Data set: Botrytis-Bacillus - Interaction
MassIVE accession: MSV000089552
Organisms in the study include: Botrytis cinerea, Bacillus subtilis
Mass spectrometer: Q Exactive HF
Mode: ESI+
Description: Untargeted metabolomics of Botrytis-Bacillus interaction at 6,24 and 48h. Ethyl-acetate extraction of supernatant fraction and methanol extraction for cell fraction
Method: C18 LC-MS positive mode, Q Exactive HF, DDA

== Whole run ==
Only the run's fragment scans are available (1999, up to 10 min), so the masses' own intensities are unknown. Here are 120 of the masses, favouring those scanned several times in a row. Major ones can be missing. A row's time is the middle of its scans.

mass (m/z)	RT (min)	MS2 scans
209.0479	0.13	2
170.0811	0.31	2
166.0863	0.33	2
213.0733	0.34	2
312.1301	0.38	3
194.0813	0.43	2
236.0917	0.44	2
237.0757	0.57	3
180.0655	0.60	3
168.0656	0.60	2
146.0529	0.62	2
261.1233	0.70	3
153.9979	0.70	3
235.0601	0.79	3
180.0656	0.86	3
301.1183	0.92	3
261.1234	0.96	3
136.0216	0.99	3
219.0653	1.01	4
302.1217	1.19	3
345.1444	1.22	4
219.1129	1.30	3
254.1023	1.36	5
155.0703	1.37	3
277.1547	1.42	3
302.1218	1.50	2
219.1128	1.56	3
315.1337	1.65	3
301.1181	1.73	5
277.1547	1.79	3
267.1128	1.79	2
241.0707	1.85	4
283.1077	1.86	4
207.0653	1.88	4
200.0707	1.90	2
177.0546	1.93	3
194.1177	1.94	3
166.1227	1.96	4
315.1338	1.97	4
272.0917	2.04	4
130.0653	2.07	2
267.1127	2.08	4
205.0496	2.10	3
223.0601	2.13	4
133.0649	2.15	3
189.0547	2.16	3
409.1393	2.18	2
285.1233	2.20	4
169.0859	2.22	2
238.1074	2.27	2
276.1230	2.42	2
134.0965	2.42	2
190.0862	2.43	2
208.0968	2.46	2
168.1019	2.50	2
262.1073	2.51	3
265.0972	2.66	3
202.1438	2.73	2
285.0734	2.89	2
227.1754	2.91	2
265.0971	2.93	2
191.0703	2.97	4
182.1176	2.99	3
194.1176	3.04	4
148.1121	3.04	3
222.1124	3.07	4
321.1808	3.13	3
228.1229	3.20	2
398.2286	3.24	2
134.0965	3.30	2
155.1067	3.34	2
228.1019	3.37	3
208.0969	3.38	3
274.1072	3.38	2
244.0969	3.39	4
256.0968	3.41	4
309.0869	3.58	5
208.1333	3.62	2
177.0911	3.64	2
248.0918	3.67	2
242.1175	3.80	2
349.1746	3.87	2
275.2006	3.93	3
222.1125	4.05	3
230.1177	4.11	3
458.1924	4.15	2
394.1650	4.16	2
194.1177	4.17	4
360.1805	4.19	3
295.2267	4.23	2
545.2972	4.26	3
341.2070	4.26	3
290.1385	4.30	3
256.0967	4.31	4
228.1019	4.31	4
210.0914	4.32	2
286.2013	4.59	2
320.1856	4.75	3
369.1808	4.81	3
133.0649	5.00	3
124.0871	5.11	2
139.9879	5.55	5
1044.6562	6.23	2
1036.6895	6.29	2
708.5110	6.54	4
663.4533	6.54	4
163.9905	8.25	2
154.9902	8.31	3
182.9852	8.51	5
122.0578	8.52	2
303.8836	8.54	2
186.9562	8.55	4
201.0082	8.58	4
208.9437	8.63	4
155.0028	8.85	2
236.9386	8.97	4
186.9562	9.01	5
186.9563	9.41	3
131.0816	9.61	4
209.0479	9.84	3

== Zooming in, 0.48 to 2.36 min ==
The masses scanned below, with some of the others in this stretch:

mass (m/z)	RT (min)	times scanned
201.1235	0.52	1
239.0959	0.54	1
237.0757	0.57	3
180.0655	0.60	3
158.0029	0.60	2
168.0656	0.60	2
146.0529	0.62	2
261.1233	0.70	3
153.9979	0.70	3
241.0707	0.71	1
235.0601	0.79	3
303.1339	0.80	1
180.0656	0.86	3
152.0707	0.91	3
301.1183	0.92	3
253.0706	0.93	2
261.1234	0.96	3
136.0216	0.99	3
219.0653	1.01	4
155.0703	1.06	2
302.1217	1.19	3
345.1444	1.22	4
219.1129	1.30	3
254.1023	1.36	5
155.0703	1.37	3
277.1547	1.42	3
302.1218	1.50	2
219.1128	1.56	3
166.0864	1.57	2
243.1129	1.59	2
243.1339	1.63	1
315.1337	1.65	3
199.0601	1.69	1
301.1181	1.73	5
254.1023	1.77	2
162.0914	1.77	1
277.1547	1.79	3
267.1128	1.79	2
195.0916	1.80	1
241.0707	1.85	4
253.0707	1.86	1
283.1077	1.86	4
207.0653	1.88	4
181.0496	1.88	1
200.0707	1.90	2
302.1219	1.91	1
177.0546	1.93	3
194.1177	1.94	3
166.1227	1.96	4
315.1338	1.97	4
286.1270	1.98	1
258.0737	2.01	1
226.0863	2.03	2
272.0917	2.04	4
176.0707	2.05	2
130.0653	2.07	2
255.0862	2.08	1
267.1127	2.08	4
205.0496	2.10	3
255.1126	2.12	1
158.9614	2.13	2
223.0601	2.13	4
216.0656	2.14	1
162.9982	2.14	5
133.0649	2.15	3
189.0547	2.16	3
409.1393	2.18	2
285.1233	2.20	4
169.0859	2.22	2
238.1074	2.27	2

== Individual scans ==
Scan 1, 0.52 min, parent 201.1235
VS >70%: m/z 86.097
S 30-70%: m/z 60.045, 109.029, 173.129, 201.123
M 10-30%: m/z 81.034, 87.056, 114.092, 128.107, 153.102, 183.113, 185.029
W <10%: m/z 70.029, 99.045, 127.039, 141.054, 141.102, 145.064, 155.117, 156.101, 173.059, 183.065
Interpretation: Ion C9H17N2O3+, likely [M+H]+ of C9H16N2O3; structure open. Class: Carboxylic acids and derivatives.
Assigned peaks:
60.045 = C2H6NO+
70.029 = C3H4NO+
81.034 = C5H5O+
86.097 = C5H12N+
87.056 = C3H7N2O+
99.045 = C5H7O2+
109.029 = C6H5O2+
114.092 = C6H12NO+
127.039 = C6H7O3+
128.107 = C7H14NO+
141.054 = C7H9O3+
141.102 = C7H13N2O+
153.102 = C8H13N2O+
155.117 = C8H15N2O+
156.101 = C8H14NO2+
173.129 = C8H17N2O2+
183.113 = C9H15N2O2+
201.123 = C9H17N2O3+ precursor

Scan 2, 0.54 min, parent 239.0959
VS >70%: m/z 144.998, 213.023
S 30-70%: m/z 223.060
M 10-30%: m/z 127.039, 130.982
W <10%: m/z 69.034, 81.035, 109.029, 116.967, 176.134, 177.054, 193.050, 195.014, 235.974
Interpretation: Small ions: 69.034 C4H5O+. Formula: undetermined. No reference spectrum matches.

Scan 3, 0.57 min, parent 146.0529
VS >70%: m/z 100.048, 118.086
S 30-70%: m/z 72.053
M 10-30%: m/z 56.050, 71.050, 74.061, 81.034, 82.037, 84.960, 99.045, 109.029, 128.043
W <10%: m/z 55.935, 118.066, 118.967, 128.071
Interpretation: Composition C6H9O4+; not identified further. What was isolated is the M+1 isotope of that ion.

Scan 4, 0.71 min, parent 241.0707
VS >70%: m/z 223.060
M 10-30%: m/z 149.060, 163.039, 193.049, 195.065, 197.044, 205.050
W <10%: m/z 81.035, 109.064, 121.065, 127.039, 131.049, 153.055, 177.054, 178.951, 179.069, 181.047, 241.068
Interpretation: Ion C11H13O6+, likely [M+H]+ of C11H12O6; structure open.
Assigned peaks:
81.035 = C5H5O+
121.065 = C8H9O+
127.039 = C6H7O3+
131.049 = C9H7O+
149.060 = C9H9O2+
153.055 = C8H9O3+
163.039 = C9H7O3+
177.054 = C10H9O3+
193.049 = C10H9O4+
195.065 = C10H11O4+
197.044 = C9H9O5+
205.050 = C11H9O4+
223.060 = C11H11O5+
241.068 = C11H13O6+ precursor

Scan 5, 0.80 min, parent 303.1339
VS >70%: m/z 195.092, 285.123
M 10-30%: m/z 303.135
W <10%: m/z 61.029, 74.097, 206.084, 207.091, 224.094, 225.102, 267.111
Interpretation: [M+H]+ of C16H18N2O4; best candidate, uncertain: Aspergillspin B, OCC(O)C(O)CC(O)c1nccc2c1[nH]c1ccccc12.
Chance of each structure for C16H18N2O4 [M+H]+:
Aspergillspin B, OCC(O)C(O)CC(O)c1nccc2c1[nH]c1ccccc12: 54%
other: 46%
Assigned peaks:
195.092 = C13H11N2+
207.091 = C14H11N2+
225.102 = C14H13N2O+
285.123 = C16H17N2O3+
303.135 = C16H19N2O4+ precursor

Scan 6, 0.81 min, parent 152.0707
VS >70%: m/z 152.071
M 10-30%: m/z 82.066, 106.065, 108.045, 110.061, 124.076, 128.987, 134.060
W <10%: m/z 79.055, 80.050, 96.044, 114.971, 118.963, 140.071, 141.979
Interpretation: Composition C8H10NO2+; not identified further. Possibly formed in the source.
Assigned peaks:
79.055 = C6H7+
80.050 = C5H6N+
82.066 = C5H8N+
96.044 = C5H6NO+
106.065 = C7H8N+
108.045 = C6H6NO+
110.061 = C6H8NO+
124.076 = C7H10NO+
134.060 = C8H8NO+
152.071 = C8H10NO2+ precursor

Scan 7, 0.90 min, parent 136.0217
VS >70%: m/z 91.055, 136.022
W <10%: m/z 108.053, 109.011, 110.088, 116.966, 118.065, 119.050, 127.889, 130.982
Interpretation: Tentative composition C7H6NS+.

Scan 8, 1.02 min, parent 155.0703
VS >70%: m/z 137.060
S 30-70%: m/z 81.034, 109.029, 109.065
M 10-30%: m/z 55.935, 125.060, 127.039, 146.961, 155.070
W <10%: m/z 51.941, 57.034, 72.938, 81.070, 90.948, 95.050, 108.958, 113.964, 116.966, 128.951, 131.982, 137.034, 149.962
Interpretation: Ion C8H11O3+, likely [M+H]+ of C8H10O3; structure open.
Assigned peaks:
57.034 = C3H5O+
81.034 = C5H5O+
81.070 = C6H9+
95.050 = C6H7O+
109.029 = C6H5O2+
109.065 = C7H9O+
125.060 = C7H9O2+
127.039 = C6H7O3+
137.060 = C8H9O2+
155.070 = C8H11O3+ precursor

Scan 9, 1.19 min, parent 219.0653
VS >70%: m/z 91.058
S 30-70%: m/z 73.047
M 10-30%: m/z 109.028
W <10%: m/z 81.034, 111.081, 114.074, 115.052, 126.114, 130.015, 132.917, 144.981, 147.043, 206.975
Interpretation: Composition C12H11O4+; not identified further. A better scan would help confirm this. Much of the strong signal is not assigned to this ion.

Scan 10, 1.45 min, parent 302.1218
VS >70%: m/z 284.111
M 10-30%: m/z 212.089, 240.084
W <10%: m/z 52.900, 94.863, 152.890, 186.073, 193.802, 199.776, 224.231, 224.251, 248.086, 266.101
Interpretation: Tentative composition C16H17N2O4+. What was isolated is the M+1 isotope of that ion.

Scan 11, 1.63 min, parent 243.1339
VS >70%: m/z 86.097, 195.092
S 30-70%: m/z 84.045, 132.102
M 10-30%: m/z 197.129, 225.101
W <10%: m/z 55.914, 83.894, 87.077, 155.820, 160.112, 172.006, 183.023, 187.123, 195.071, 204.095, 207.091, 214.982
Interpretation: Ion C11H19N2O4+, likely [M+H]+ of C11H18N2O4; structure open. Class: Carboxylic acids and derivatives.
Chance of each structure for C11H18N2O4 [M+H]+:
Pyroglutamylleucine, CC(C)CC(NC(=O)C1CCC(=O)N1)C(=O)O: 13%
PyroglutamylIsoleucine, CCC(C)C(NC(=O)C1CCC(=O)N1)C(=O)O: 4%
CC=C(NC=O)C(=O)NC(CC(C)C)C(=O)O (in silico): 3%
other: 80%
Assigned peaks:
84.045 = C4H6NO+
86.097 = C5H12N+
132.102 = C6H14NO2+
197.129 = C10H17N2O2+

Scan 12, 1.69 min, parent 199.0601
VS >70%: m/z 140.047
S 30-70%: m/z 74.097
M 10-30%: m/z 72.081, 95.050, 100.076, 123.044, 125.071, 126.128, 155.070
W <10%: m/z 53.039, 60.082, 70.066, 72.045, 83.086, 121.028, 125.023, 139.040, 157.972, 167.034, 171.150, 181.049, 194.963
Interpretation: [M+H]+ of C9H10O5, probably Syringic acid, COc1cc(C(=O)O)cc(OC)c1O. Class: Benzene and substituted derivatives.
Chance of each structure for C9H10O5 [M+H]+:
Syringic acid, COc1cc(C(=O)O)cc(OC)c1O: 75%
3-Hydroxy-4,5-dimethoxybenzoic acid, COc1cc(C(=O)O)cc(O)c1OC: 5%
other: 20%
Assigned peaks:
83.086 = C6H11+
95.050 = C6H7O+
123.044 = C7H7O2+
140.047 = C7H8O3+•
155.070 = C8H11O3+

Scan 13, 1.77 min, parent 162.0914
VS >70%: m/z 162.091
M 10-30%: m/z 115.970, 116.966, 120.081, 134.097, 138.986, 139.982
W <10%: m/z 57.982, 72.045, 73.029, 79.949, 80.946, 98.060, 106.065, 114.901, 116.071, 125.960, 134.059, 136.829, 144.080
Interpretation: Tentative composition C10H12NO+.

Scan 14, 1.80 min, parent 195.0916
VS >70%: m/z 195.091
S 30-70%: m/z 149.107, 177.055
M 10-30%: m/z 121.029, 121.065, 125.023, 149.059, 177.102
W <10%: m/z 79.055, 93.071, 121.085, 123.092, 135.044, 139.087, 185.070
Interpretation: Tentative composition C13H11N2+. Another ion of the same compound would help confirm this. Much of the strong signal is not assigned to this ion.

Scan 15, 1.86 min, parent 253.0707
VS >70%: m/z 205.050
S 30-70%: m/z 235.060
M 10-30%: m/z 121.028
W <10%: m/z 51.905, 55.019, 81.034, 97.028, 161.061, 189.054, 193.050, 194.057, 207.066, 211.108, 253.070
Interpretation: Ion C12H13O6+, likely [M+H]+ of C12H12O6; structure open.
Assigned peaks:
55.019 = C3H3O+
81.034 = C5H5O+
97.028 = C5H5O2+
121.028 = C7H5O2+
161.061 = C10H9O2+
193.050 = C10H9O4+
205.050 = C11H9O4+
207.066 = C11H11O4+
235.060 = C12H11O5+
253.070 = C12H13O6+ precursor

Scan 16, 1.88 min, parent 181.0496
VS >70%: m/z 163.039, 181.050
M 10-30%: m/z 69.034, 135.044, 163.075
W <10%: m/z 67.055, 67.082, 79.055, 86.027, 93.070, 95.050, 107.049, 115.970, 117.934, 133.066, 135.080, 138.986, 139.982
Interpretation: Ion C9H9O4+, likely [M+H]+ of C9H8O4; structure open.
Assigned peaks:
67.055 = C5H7+
69.034 = C4H5O+
79.055 = C6H7+
93.070 = C7H9+
95.050 = C6H7O+
107.049 = C7H7O+
135.044 = C8H7O2+
163.039 = C9H7O3+
181.050 = C9H9O4+ precursor

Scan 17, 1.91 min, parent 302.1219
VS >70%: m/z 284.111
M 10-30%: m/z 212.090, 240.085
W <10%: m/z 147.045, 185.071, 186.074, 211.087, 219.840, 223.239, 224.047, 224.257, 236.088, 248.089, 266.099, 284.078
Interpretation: Composition C16H17N2O4+; not identified further. What was isolated is the M+1 isotope of that ion.

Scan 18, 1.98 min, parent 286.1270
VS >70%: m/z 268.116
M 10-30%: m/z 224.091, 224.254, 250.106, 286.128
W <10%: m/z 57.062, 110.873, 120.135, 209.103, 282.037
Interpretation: Tentative composition C16H17N2O3+. What was isolated is the M+1 isotope of that ion.

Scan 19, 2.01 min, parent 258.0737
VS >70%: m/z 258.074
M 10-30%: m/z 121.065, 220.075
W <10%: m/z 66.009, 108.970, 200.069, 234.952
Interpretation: Composition C12H13NNaO4+; not identified further. Another ion of the same compound would help confirm this.

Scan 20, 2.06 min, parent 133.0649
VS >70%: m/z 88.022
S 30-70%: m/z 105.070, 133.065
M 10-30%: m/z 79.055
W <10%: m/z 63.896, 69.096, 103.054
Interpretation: Composition C9H9O+; not identified further.

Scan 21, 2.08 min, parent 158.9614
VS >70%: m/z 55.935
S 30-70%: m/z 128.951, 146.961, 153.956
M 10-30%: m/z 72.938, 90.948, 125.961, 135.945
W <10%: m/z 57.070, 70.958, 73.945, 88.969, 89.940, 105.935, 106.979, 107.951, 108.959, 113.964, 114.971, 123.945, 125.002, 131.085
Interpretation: Reads as salt cluster ion.

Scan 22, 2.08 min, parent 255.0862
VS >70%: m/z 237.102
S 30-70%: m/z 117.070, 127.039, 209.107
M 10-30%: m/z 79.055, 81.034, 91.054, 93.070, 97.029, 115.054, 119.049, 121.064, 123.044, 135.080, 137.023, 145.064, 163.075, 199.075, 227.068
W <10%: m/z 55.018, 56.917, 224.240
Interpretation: Mass differences fit C5H8O4 to 123.044, C6H8O6 to 79.055. Small ions: 137.023 C7H5O3+, 135.080 C9H11O+, 123.044 C7H7O2+, 119.049 C8H7O+, 115.054 C9H7+, 97.029 C5H5O2+, 93.070 C7H9+, 91.054 C7H7+, 81.034 C5H5O+, 79.055 C6H7+, 55.018 C3H3O+. Formula: undetermined. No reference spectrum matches.

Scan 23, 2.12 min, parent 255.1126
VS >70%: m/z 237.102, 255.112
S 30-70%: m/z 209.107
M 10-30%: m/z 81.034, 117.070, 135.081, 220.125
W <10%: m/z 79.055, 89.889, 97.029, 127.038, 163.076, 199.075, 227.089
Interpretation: Ion C15H15N2O2+, likely [M+H]+ of C15H14N2O2; structure open.
Chance of each structure for C15H14N2O2 [M+H]+:
Oxopropaline G, Cc1cnc(C(=O)CCO)c2[nH]c3ccccc3c12: 9%
O=C(O)CCCc1nccc2c1[nH]c1ccccc12 (in silico): 6%
3-benzo[g]quinoxalin-3-ylpropane-1,2-diol, OCC(O)Cc1cnc2cc3ccccc3cc2n1: 4%
Cc1cc(CO)[nH]c1C=C1C(=O)Nc2ccccc21: 3%
CC(O)c1cccc2nc3c(CO)cccc3nc12 (in silico): 3%
other: 75%
Assigned peaks:
79.055 = C6H7+
81.034 = C5H5O+
97.029 = C5H5O2+
117.070 = C9H9+
135.081 = C9H11O+
163.076 = C10H11O2+
199.075 = C13H11O2+
209.107 = C14H13N2+
237.102 = C15H13N2O+
255.112 = C15H15N2O2+ precursor

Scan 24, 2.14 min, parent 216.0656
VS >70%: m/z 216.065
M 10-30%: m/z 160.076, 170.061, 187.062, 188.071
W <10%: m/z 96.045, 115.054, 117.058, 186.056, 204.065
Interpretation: Ion C12H10NO3+, likely [M+H]+ of C12H9NO3; structure open.
Assigned peaks:
96.045 = C5H6NO+
115.054 = C9H7+
117.058 = C8H7N+•
160.076 = C10H10NO+
170.061 = C11H8NO+
188.071 = C11H10NO2+
216.065 = C12H10NO3+ precursor

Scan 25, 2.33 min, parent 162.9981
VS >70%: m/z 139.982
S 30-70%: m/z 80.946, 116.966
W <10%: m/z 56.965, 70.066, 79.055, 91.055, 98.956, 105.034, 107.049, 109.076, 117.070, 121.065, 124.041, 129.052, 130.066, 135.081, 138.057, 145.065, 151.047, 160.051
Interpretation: Reads as inorganic or metal-containing ion.

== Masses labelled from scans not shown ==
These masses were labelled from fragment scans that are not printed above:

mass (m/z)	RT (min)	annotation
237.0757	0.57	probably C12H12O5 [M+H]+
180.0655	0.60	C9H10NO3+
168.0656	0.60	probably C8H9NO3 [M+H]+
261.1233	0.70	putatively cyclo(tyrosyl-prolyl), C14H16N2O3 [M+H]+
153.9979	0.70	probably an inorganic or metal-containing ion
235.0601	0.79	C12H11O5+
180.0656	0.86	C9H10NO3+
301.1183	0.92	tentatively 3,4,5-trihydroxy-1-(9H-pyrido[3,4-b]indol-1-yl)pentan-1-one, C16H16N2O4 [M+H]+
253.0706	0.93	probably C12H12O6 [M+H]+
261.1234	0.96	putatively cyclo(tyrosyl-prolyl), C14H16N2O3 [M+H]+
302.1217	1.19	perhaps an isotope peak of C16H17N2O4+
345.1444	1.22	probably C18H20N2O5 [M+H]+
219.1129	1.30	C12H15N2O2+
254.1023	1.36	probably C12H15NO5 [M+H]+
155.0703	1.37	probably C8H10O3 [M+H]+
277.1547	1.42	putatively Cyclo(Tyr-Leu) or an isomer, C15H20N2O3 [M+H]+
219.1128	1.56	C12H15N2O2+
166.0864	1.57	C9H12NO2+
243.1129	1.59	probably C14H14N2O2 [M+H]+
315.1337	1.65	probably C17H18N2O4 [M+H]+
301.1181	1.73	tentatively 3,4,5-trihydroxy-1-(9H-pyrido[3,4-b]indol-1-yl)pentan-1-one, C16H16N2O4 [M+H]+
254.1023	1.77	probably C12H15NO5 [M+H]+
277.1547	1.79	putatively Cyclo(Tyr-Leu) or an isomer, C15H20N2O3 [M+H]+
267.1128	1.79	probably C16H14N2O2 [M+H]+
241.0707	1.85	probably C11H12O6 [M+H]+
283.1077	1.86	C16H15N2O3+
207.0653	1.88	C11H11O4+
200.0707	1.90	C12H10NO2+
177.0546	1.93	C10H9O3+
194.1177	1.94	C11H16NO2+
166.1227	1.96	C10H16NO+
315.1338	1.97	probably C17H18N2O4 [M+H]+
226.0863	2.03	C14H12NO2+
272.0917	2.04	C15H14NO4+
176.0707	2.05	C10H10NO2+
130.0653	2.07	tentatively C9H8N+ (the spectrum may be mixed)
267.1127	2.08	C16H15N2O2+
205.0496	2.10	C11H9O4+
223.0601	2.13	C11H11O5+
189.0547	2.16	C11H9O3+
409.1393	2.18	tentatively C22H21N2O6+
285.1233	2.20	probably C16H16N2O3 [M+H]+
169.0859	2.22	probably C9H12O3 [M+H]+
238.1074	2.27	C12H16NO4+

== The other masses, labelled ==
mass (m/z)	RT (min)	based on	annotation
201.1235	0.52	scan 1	probably C9H16N2O3 [M+H]+
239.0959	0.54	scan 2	unassigned
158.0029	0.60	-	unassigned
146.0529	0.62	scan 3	perhaps an isotope peak of C6H9O4+
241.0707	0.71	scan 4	probably C11H12O6 [M+H]+
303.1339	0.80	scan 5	tentatively Aspergillspin B, C16H18N2O4 [M+H]+
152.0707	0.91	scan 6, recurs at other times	C8H10NO2+ (perhaps background, or a peak's tail)
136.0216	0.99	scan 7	tentatively C7H6NS+
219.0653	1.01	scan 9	probably C12H11O4+ (the spectrum may be mixed)
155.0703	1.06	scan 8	probably C8H10O3 [M+H]+
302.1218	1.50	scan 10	perhaps an isotope peak of C16H17N2O4+
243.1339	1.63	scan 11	probably C11H18N2O4 [M+H]+
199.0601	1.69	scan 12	likely Syringic acid, C9H10O5 [M+H]+
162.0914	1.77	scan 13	tentatively C10H12NO+
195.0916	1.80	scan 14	tentatively C13H11N2+ (the spectrum may be mixed)
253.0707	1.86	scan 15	probably C12H12O6 [M+H]+
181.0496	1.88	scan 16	probably C9H8O4 [M+H]+
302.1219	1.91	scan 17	perhaps an isotope peak of C16H17N2O4+
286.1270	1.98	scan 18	perhaps an isotope peak of C16H17N2O3+
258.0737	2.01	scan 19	probably C12H13NNaO4+
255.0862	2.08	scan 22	unassigned
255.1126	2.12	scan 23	probably C15H14N2O2 [M+H]+
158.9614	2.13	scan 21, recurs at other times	probably a salt cluster ion (perhaps background, or a peak's tail)
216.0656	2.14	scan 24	probably C12H9NO3 [M+H]+
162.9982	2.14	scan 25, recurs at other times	probably an inorganic or metal-containing ion (perhaps background, or a peak's tail)
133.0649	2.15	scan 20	probably C9H9O+